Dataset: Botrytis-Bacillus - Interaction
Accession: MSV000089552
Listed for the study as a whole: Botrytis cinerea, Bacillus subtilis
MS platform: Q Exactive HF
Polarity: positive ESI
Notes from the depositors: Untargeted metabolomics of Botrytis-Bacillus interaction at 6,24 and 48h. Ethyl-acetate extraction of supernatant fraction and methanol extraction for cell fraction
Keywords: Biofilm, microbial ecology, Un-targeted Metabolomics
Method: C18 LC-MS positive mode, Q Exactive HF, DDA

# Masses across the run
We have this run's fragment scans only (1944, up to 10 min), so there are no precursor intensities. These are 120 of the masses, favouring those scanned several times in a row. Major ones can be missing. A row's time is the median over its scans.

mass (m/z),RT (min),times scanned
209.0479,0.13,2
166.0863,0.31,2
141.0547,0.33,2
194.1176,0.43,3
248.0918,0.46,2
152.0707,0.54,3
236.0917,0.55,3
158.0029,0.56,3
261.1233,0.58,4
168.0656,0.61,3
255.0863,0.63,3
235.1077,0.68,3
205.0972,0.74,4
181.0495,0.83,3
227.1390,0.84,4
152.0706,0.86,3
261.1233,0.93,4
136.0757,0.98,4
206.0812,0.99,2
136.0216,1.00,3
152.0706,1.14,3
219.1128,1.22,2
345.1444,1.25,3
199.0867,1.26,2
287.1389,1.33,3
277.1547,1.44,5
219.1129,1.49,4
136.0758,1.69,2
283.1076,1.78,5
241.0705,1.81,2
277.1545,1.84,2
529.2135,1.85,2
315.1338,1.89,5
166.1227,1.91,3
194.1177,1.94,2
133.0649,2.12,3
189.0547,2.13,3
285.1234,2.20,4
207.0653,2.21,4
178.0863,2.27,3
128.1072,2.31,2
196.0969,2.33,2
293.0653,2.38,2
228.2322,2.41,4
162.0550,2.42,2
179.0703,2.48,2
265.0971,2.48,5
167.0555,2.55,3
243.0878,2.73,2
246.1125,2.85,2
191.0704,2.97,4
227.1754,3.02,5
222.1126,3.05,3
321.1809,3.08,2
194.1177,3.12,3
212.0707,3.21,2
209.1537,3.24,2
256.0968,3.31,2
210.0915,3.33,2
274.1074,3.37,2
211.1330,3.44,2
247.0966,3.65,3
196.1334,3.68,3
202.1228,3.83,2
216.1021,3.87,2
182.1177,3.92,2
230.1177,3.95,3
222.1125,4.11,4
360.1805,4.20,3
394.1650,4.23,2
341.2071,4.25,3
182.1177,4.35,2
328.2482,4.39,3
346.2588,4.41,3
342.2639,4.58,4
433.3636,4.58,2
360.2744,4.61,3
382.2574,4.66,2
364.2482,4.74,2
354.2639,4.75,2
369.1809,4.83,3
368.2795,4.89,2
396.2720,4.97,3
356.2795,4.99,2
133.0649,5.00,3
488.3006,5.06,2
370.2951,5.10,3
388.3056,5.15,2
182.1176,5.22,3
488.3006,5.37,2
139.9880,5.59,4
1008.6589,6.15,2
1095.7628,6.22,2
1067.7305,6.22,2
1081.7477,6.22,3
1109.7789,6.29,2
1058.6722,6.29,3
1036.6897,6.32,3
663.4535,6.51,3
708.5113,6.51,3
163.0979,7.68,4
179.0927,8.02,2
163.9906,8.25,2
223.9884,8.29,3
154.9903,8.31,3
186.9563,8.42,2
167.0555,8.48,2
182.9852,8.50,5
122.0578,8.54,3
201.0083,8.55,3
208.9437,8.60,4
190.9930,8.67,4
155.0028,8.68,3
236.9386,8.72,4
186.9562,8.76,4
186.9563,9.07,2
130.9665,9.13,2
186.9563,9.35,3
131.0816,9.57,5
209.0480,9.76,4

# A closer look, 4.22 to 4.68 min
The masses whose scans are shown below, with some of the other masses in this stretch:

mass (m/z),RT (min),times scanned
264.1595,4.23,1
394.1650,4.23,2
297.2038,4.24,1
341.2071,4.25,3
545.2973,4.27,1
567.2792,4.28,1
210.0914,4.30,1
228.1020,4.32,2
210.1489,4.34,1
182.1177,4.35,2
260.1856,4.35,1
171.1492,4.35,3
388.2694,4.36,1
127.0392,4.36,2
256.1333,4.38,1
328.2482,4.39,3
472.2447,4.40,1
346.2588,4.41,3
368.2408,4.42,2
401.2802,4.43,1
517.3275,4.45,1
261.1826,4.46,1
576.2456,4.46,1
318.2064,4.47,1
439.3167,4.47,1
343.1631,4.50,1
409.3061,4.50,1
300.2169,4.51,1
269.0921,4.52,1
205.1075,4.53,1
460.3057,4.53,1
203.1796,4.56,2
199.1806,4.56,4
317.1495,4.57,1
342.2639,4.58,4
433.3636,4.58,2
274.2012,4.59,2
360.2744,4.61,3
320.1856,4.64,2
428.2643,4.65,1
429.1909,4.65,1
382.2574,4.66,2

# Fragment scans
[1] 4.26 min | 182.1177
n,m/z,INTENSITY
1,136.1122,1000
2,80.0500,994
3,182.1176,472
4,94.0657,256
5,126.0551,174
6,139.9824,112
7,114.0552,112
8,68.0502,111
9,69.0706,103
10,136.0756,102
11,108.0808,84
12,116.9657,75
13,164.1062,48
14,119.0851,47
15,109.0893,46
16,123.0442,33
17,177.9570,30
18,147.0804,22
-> Ion formula C10H16NO2+; adduct and structure open. Confidence 1.00. Class: Carboxylic acids and derivatives.
Peak assignments:
- 182.1176 = precursor
- 136.1122 = C9H14N+ (loss of CH2O2)
- 136.0756 = C8H10NO+ (loss of C2H6O)
- 126.0551 = C6H8NO2+ (loss of C4H8)
- 119.0851 = C9H11+ (loss of CH5NO2)
- 114.0552 = C5H8NO2+ (loss of C5H8)
- 108.0808 = C7H10N+ (loss of C3H6O2)
- 94.0657 = C6H8N+ (loss of C4H8O2)
- 80.0500 = C5H6N+
- 69.0706 = C5H9+
- 68.0502 = C4H6N+

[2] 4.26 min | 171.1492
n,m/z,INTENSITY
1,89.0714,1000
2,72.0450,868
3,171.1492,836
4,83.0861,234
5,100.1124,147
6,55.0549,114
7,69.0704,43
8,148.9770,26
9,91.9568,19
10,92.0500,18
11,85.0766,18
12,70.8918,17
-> C9H19N2O+; most likely C9H18N2O as [M+H]+. No structure assigned. Confidence 0.90.
Peak assignments:
- 171.1492 = precursor
- 100.1124 = C6H14N+ (loss of C3H5NO)
- 89.0714 = C3H9N2O+ (loss of C6H10)
- 83.0861 = C6H11+ (loss of C3H8N2O)
- 72.0450 = C3H6NO+ (loss of C6H13N)
- 69.0704 = C5H9+
- 55.0549 = C4H7+
Possible structures for C9H18N2O [M+H]+ (probability):
- 3-Cyclohexyl-1,1-dimethylurea, CN(C)C(=O)NC1CCCCC1: 0.28
- not listed: 0.72

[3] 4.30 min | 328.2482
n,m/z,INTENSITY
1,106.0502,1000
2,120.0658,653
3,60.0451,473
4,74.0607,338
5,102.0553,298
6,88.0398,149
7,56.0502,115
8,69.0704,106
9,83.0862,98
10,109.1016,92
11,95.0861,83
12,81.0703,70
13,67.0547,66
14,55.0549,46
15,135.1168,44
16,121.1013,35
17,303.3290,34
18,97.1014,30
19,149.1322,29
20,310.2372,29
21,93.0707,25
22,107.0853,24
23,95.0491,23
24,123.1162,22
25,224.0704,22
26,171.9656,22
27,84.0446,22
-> C18H34NO4+; most likely C18H33NO4 as [M+H]+. No structure assigned. Confidence 0.94. Class: Carboxylic acids and derivatives.
Peak assignments:
- 135.1168 = C10H15+
- 120.0658 = C4H10NO3+
- 109.1016 = C8H13+
- 106.0502 = C3H8NO3+
- 102.0553 = C4H8NO2+
- 95.0861 = C7H11+
- 88.0398 = C3H6NO2+
- 83.0862 = C6H11+
- 81.0703 = C6H9+
- 74.0607 = C3H8NO+
- 69.0704 = C5H9+
- 67.0547 = C5H7+
- 60.0451 = C2H6NO+
- 56.0502 = C3H6N+
- 55.0549 = C4H7+

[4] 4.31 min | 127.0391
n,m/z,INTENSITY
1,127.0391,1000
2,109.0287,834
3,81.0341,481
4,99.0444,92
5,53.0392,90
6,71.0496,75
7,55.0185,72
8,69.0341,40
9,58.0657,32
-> Ion formula C6H7O3+; adduct and structure open. May be an in-source fragment. Confidence 1.00.
Peak assignments:
- 127.0391 = precursor
- 109.0287 = C6H5O2+ (loss of H2O)
- 99.0444 = C5H7O2+ (loss of CO)
- 81.0341 = C5H5O+ (loss of CH2O2)
- 71.0496 = C4H7O+ (loss of C2O2)
- 69.0341 = C4H5O+ (loss of C2H2O2)
- 55.0185 = C3H3O+ (loss of C3H4O2)
- 53.0392 = C4H5+ (loss of C2H2O3)

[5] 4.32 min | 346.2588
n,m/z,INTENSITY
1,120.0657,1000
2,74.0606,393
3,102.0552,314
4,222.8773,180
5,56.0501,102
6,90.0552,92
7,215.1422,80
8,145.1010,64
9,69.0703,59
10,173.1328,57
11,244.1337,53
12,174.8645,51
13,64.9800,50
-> C18H36NO5+; most likely C18H35NO5 as [M+H]+. No structure assigned. Confidence 0.96.
Peak assignments:
- 173.1328 = C13H17+
- 145.1010 = C11H13+
- 120.0657 = C4H10NO3+
- 102.0552 = C4H8NO2+
- 90.0552 = C3H8NO2+
- 74.0606 = C3H8NO+
- 69.0703 = C5H9+
- 56.0501 = C3H6N+

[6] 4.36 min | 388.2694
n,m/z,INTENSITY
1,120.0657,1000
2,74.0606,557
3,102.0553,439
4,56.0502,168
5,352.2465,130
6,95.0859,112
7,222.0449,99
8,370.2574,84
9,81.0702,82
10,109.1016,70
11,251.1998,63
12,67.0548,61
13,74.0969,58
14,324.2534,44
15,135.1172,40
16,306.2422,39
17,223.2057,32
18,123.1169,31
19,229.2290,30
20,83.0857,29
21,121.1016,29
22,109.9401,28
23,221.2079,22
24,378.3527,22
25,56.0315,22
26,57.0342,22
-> Level 3: related to FA 15:1 amide of threonine, with +CH2O2 (+46.0055 Da). Likely C20H37NO6, observed as [M+H]+. The scaffold is a hypothesis.
Peak assignments:
- 324.2534 = C19H34NO3+ (loss of CH2O2 + H2O)
- 135.1172 = C10H15+
- 123.1169 = C9H15+
- 121.1016 = C9H13+
- 120.0657 = C4H10NO3+
- 109.1016 = C8H13+
- 102.0553 = C4H8NO2+
- 95.0859 = C7H11+
- 83.0857 = C6H11+
- 81.0702 = C6H9+
- 74.0606 = C3H8NO+
- 67.0548 = C5H7+
- 57.0342 = C3H5O+
- 56.0502 = C3H6N+

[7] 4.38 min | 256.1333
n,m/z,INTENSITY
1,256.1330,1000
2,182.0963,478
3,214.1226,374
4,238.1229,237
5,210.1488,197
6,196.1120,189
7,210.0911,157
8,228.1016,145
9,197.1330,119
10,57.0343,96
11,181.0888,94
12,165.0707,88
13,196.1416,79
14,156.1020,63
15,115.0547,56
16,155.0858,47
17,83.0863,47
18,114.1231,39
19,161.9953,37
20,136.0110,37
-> Ion formula C16H18NO2+; adduct and structure open. Confidence 0.99.
Peak assignments:
- 256.1330 = precursor
- 238.1229 = C16H16NO+ (loss of H2O)
- 228.1016 = C14H14NO2+ (loss of C2H4)
- 214.1226 = C14H16NO+ (loss of C2H2O)
- 210.0911 = C14H12NO+ (loss of C2H6O)
- 197.1330 = C15H17+ (loss of CHNO2)
- 196.1120 = C14H14N+ (loss of C2H4O2)
- 182.0963 = C13H12N+ (loss of C3H6O2)
- 181.0888 = C13H11N+•
- 165.0707 = C13H9+ (loss of C3H9NO2)
- 156.1020 = C8H14NO2+
- 155.0858 = C12H11+
- 115.0547 = C9H7+
- 83.0863 = C6H11+
- 57.0343 = C3H5O+

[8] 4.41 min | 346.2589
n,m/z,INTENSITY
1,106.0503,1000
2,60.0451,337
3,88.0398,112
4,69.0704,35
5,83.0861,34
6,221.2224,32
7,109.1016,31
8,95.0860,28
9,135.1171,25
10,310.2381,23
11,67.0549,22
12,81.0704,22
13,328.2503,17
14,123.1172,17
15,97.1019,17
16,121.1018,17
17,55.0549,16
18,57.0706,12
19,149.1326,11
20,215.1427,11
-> C18H36NO5+; most likely C18H35NO5 as [M+H]+. No structure assigned. Confidence 0.96. Class: Carboxylic acids and derivatives.
Peak assignments:
- 106.0503 = C3H8NO3+
- 88.0398 = C3H6NO2+
- 60.0451 = C2H6NO+

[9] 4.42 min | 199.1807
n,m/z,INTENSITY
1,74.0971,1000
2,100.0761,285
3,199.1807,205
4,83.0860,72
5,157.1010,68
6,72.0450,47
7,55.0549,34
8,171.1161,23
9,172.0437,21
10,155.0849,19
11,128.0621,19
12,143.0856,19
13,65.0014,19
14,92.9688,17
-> C11H23N2O+; most likely C11H22N2O as [M+H]+. No structure assigned. Confidence 0.95. Class: Organic carbonic acids and derivatives.
Peak assignments:
- 199.1807 = precursor
- 100.0761 = C5H10NO+ (loss of C6H13N)
- 83.0860 = C6H11+
- 74.0971 = C4H12N+
- 72.0450 = C3H6NO+
Possible structures for C11H22N2O [M+H]+ (probability):
- 3-cyclohexyl-1,1-diethylurea, CCN(CC)C(=O)NC1CCCCC1: 0.20
- not listed: 0.80

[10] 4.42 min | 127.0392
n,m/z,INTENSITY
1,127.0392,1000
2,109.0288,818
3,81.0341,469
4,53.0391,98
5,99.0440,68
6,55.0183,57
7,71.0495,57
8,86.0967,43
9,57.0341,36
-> Ion formula C6H7O3+; adduct and structure open. May be an in-source fragment. Confidence 1.00.
Peak assignments:
- 127.0392 = precursor
- 109.0288 = C6H5O2+ (loss of H2O)
- 99.0440 = C5H7O2+ (loss of CO)
- 81.0341 = C5H5O+ (loss of CH2O2)
- 71.0495 = C4H7O+ (loss of C2O2)
- 57.0341 = C3H5O+ (loss of C3H2O2)
- 55.0183 = C3H3O+ (loss of C3H4O2)
- 53.0391 = C4H5+ (loss of C2H2O3)

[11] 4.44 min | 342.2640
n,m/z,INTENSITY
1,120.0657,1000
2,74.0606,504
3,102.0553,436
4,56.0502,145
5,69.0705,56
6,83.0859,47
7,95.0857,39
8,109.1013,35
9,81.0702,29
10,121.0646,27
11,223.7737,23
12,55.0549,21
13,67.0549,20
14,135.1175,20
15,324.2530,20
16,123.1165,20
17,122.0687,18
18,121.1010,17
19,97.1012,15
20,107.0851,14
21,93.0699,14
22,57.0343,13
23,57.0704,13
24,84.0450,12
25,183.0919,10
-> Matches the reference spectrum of FA 15:1 amide of threonine: C19H35NO4, ion [M+H]+.
Peak assignments:
- 324.2530 = C19H34NO3+ (loss of H2O)
- 135.1175 = C10H15+
- 123.1165 = C9H15+
- 121.1010 = C9H13+
- 120.0657 = C4H10NO3+
- 109.1013 = C8H13+
- 102.0553 = C4H8NO2+
- 97.1012 = C7H13+
- 95.0857 = C7H11+
- 93.0699 = C7H9+
- 84.0450 = C4H6NO+
- 83.0859 = C6H11+
- 81.0702 = C6H9+
- 74.0606 = C3H8NO+
- 69.0705 = C5H9+
- 67.0549 = C5H7+
- 57.0343 = C3H5O+
- 56.0502 = C3H6N+
- 55.0549 = C4H7+

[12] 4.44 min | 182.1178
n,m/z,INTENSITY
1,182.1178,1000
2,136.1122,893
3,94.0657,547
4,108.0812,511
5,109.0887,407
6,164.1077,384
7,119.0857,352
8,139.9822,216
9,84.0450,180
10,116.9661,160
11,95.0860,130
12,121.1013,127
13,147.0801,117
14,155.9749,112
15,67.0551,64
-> C10H16NO2+; most likely C10H15NO2 as [M+H]+. No structure assigned. Confidence 0.81.
Peak assignments:
- 182.1178 = precursor
- 164.1077 = C10H14NO+ (loss of H2O)
- 147.0801 = C10H11O+ (loss of H2O + NH3)
- 136.1122 = C9H14N+ (loss of CH2O2)
- 121.1013 = C9H13+ (loss of CH3NO2)
- 119.0857 = C9H11+ (loss of CH5NO2)
- 108.0812 = C7H10N+ (loss of C3H6O2)
- 95.0860 = C7H11+ (loss of C3H5NO2)
- 94.0657 = C6H8N+ (loss of C4H8O2)
- 84.0450 = C4H6NO+ (loss of C6H10O)
- 67.0551 = C5H7+

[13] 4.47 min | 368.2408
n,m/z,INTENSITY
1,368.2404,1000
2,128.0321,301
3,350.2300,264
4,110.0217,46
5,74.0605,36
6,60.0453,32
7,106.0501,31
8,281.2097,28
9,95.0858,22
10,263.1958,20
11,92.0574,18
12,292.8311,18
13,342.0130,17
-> Elutes with scan 5, and together they fit one molecule, C18H35NO5, as [M+H]+ there and [M+Na]+ here. That would make the ion C18H35NNaO5+.
Peak assignments:
- 368.2404 = precursor
- 350.2300 = C18H33NNaO4+ (loss of H2O)
- 281.2097 = C15H30NaO3+ (loss of C3H5NO2)
- 128.0321 = C3H7NNaO3+
- 110.0217 = C3H5NNaO2+
- 106.0501 = C3H8NO3+
- 95.0858 = C7H11+
- 74.0605 = C3H8NO+
- 60.0453 = C2H6NO+

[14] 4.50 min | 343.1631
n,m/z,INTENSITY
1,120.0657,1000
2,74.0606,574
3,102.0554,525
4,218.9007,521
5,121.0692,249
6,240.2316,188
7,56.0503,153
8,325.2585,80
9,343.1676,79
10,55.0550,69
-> Ion formula C17H24N2NaO4+; adduct and structure open. Confidence 0.97. Class: Carboxylic acids and derivatives. Another ion of the same compound would help confirm this.
Peak assignments:
- 343.1676 = precursor
- 120.0657 = C4H10NO3+
- 102.0554 = C4H8NO2+
- 74.0606 = C3H8NO+
- 56.0503 = C3H6N+
- 55.0550 = C4H7+

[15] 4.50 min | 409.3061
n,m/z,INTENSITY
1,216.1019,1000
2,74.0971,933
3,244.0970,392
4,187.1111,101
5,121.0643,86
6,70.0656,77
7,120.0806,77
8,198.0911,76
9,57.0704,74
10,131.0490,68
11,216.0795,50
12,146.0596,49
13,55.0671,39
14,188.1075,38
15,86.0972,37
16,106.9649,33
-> By mass alone: 131.0490 C9H7O+, 120.0806 C8H10N+, 74.0971 C4H12N+, 70.0656 C4H8N+, 57.0704 C4H9+. No formula scored well. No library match.

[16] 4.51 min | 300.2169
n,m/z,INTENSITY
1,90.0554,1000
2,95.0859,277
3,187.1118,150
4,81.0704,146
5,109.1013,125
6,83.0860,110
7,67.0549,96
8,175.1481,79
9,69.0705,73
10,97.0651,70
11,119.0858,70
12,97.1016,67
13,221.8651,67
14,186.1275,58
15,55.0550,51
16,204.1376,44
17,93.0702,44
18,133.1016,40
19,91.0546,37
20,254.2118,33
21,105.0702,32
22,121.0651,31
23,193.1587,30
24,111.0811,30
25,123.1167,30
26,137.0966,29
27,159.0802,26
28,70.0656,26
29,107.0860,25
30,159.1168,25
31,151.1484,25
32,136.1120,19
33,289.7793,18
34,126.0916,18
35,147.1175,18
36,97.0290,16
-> Tentatively the lipid FA 13:1;O amide of alanine (C16H29NO4, [M+H]+). Confidence 0.57.
Peak assignments:
- 187.1118 = C13H15O+
- 186.1275 = C13H16N+
- 175.1481 = C13H19+
- 133.1016 = C10H13+
- 119.0858 = C9H11+
- 109.1013 = C8H13+
- 97.1016 = C7H13+
- 97.0651 = C6H9O+
- 95.0859 = C7H11+
- 93.0702 = C7H9+
- 90.0554 = C3H8NO2+
- 83.0860 = C6H11+
- 81.0704 = C6H9+
- 69.0705 = C5H9+
- 67.0549 = C5H7+
- 55.0550 = C4H7+

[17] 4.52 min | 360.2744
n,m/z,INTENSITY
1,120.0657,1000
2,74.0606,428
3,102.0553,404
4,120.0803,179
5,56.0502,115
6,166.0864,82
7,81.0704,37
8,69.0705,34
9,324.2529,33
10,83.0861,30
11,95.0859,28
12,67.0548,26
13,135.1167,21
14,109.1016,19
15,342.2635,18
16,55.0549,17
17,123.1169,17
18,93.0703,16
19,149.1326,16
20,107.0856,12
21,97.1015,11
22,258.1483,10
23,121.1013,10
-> C19H38NO5+; most likely C19H37NO5 as [M+H]+. No structure assigned. Confidence 0.97. Class: Carboxylic acids and derivatives.
Peak assignments:
- 166.0864 = C9H12NO2+
- 120.0803 = C8H10N+
- 120.0657 = C4H10NO3+
- 102.0553 = C4H8NO2+
- 74.0606 = C3H8NO+
- 56.0502 = C3H6N+
Possible structures for C19H37NO5 [M+H]+ (probability):
- CC(O)C(NC(=O)CCCCCCCCCCCCCCO)C(=O)O (in silico): 0.14
- CCCCCCC(O)CCCCCCCC(=O)NC(C(=O)O)C(C)O (in silico): 0.05
- not listed: 0.81

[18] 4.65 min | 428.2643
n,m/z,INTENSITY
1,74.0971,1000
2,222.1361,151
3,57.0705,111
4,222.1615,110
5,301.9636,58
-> Tentative composition C22H38NO7+. Confidence 0.59.
Peak assignments:
- 222.1615 = C14H22O2+•
- 74.0971 = C4H12N+
- 57.0705 = C4H9+

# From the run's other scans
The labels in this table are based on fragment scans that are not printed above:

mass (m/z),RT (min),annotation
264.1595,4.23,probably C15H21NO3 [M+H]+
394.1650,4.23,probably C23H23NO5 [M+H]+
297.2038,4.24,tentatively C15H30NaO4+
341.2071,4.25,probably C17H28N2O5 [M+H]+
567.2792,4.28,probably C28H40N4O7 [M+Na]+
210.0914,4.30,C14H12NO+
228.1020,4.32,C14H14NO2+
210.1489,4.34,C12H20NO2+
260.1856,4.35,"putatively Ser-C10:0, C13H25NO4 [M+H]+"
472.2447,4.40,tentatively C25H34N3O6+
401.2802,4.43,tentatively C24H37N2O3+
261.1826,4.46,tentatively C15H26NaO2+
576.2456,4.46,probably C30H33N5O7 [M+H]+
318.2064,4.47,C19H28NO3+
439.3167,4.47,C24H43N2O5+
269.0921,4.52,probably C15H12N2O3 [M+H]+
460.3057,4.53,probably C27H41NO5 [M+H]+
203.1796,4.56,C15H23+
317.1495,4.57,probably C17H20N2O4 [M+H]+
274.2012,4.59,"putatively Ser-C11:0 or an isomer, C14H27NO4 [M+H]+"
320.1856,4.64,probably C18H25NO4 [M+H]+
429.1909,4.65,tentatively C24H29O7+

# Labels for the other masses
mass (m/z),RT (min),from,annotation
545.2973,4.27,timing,probably [M+H]+ of the molecule that gives 567.2792 (C28H40N4O7)
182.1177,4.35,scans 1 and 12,probably C10H15NO2 [M+H]+
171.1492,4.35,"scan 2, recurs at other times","probably C9H18N2O [M+H]+ (perhaps background, or a peak's tail)"
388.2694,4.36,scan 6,probably C20H37NO6 [M+H]+
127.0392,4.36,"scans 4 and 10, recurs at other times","C6H7O3+ (perhaps background, or a peak's tail)"
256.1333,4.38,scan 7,C16H18NO2+
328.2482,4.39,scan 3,probably C18H33NO4 [M+H]+
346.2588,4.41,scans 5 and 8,probably C18H35NO5 [M+H]+
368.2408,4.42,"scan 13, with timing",probably [M+Na]+ of the molecule that gives 346.2588 (C18H35NO5)
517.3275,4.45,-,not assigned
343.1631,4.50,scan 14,probably C17H24N2NaO4+
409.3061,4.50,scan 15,not assigned
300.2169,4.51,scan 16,"tentatively FA 13:1;O amide of alanine, C16H29NO4 [M+H]+"
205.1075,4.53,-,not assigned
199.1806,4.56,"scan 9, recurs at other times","probably C11H22N2O [M+H]+ (perhaps background, or a peak's tail)"
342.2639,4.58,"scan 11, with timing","putatively FA 15:1 amide of threonine, C19H35NO4 [M+H]+, though it may just be [M+H-H2O]+ of the molecule that gives 360.2744 (C19H37NO5)"
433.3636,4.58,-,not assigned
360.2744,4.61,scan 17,probably C19H37NO5 [M+H]+
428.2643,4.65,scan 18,tentatively C22H38NO7+
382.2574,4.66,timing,probably [M+Na]+ of the molecule that gives 360.2744 (C19H37NO5)

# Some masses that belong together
- At 4.28 min, 2 masses probably come from one molecule, C28H40N4O7: 567.2792 [M+Na]+ and 545.2973 [M+H]+.
- At 4.41 min, 2 masses probably come from one molecule, C18H35NO5: 346.2588 [M+H]+ and 368.2408 [M+Na]+.
- At 4.61 min, 2 masses probably come from one molecule, C19H37NO5: 360.2744 [M+H]+ and 382.2574 [M+Na]+.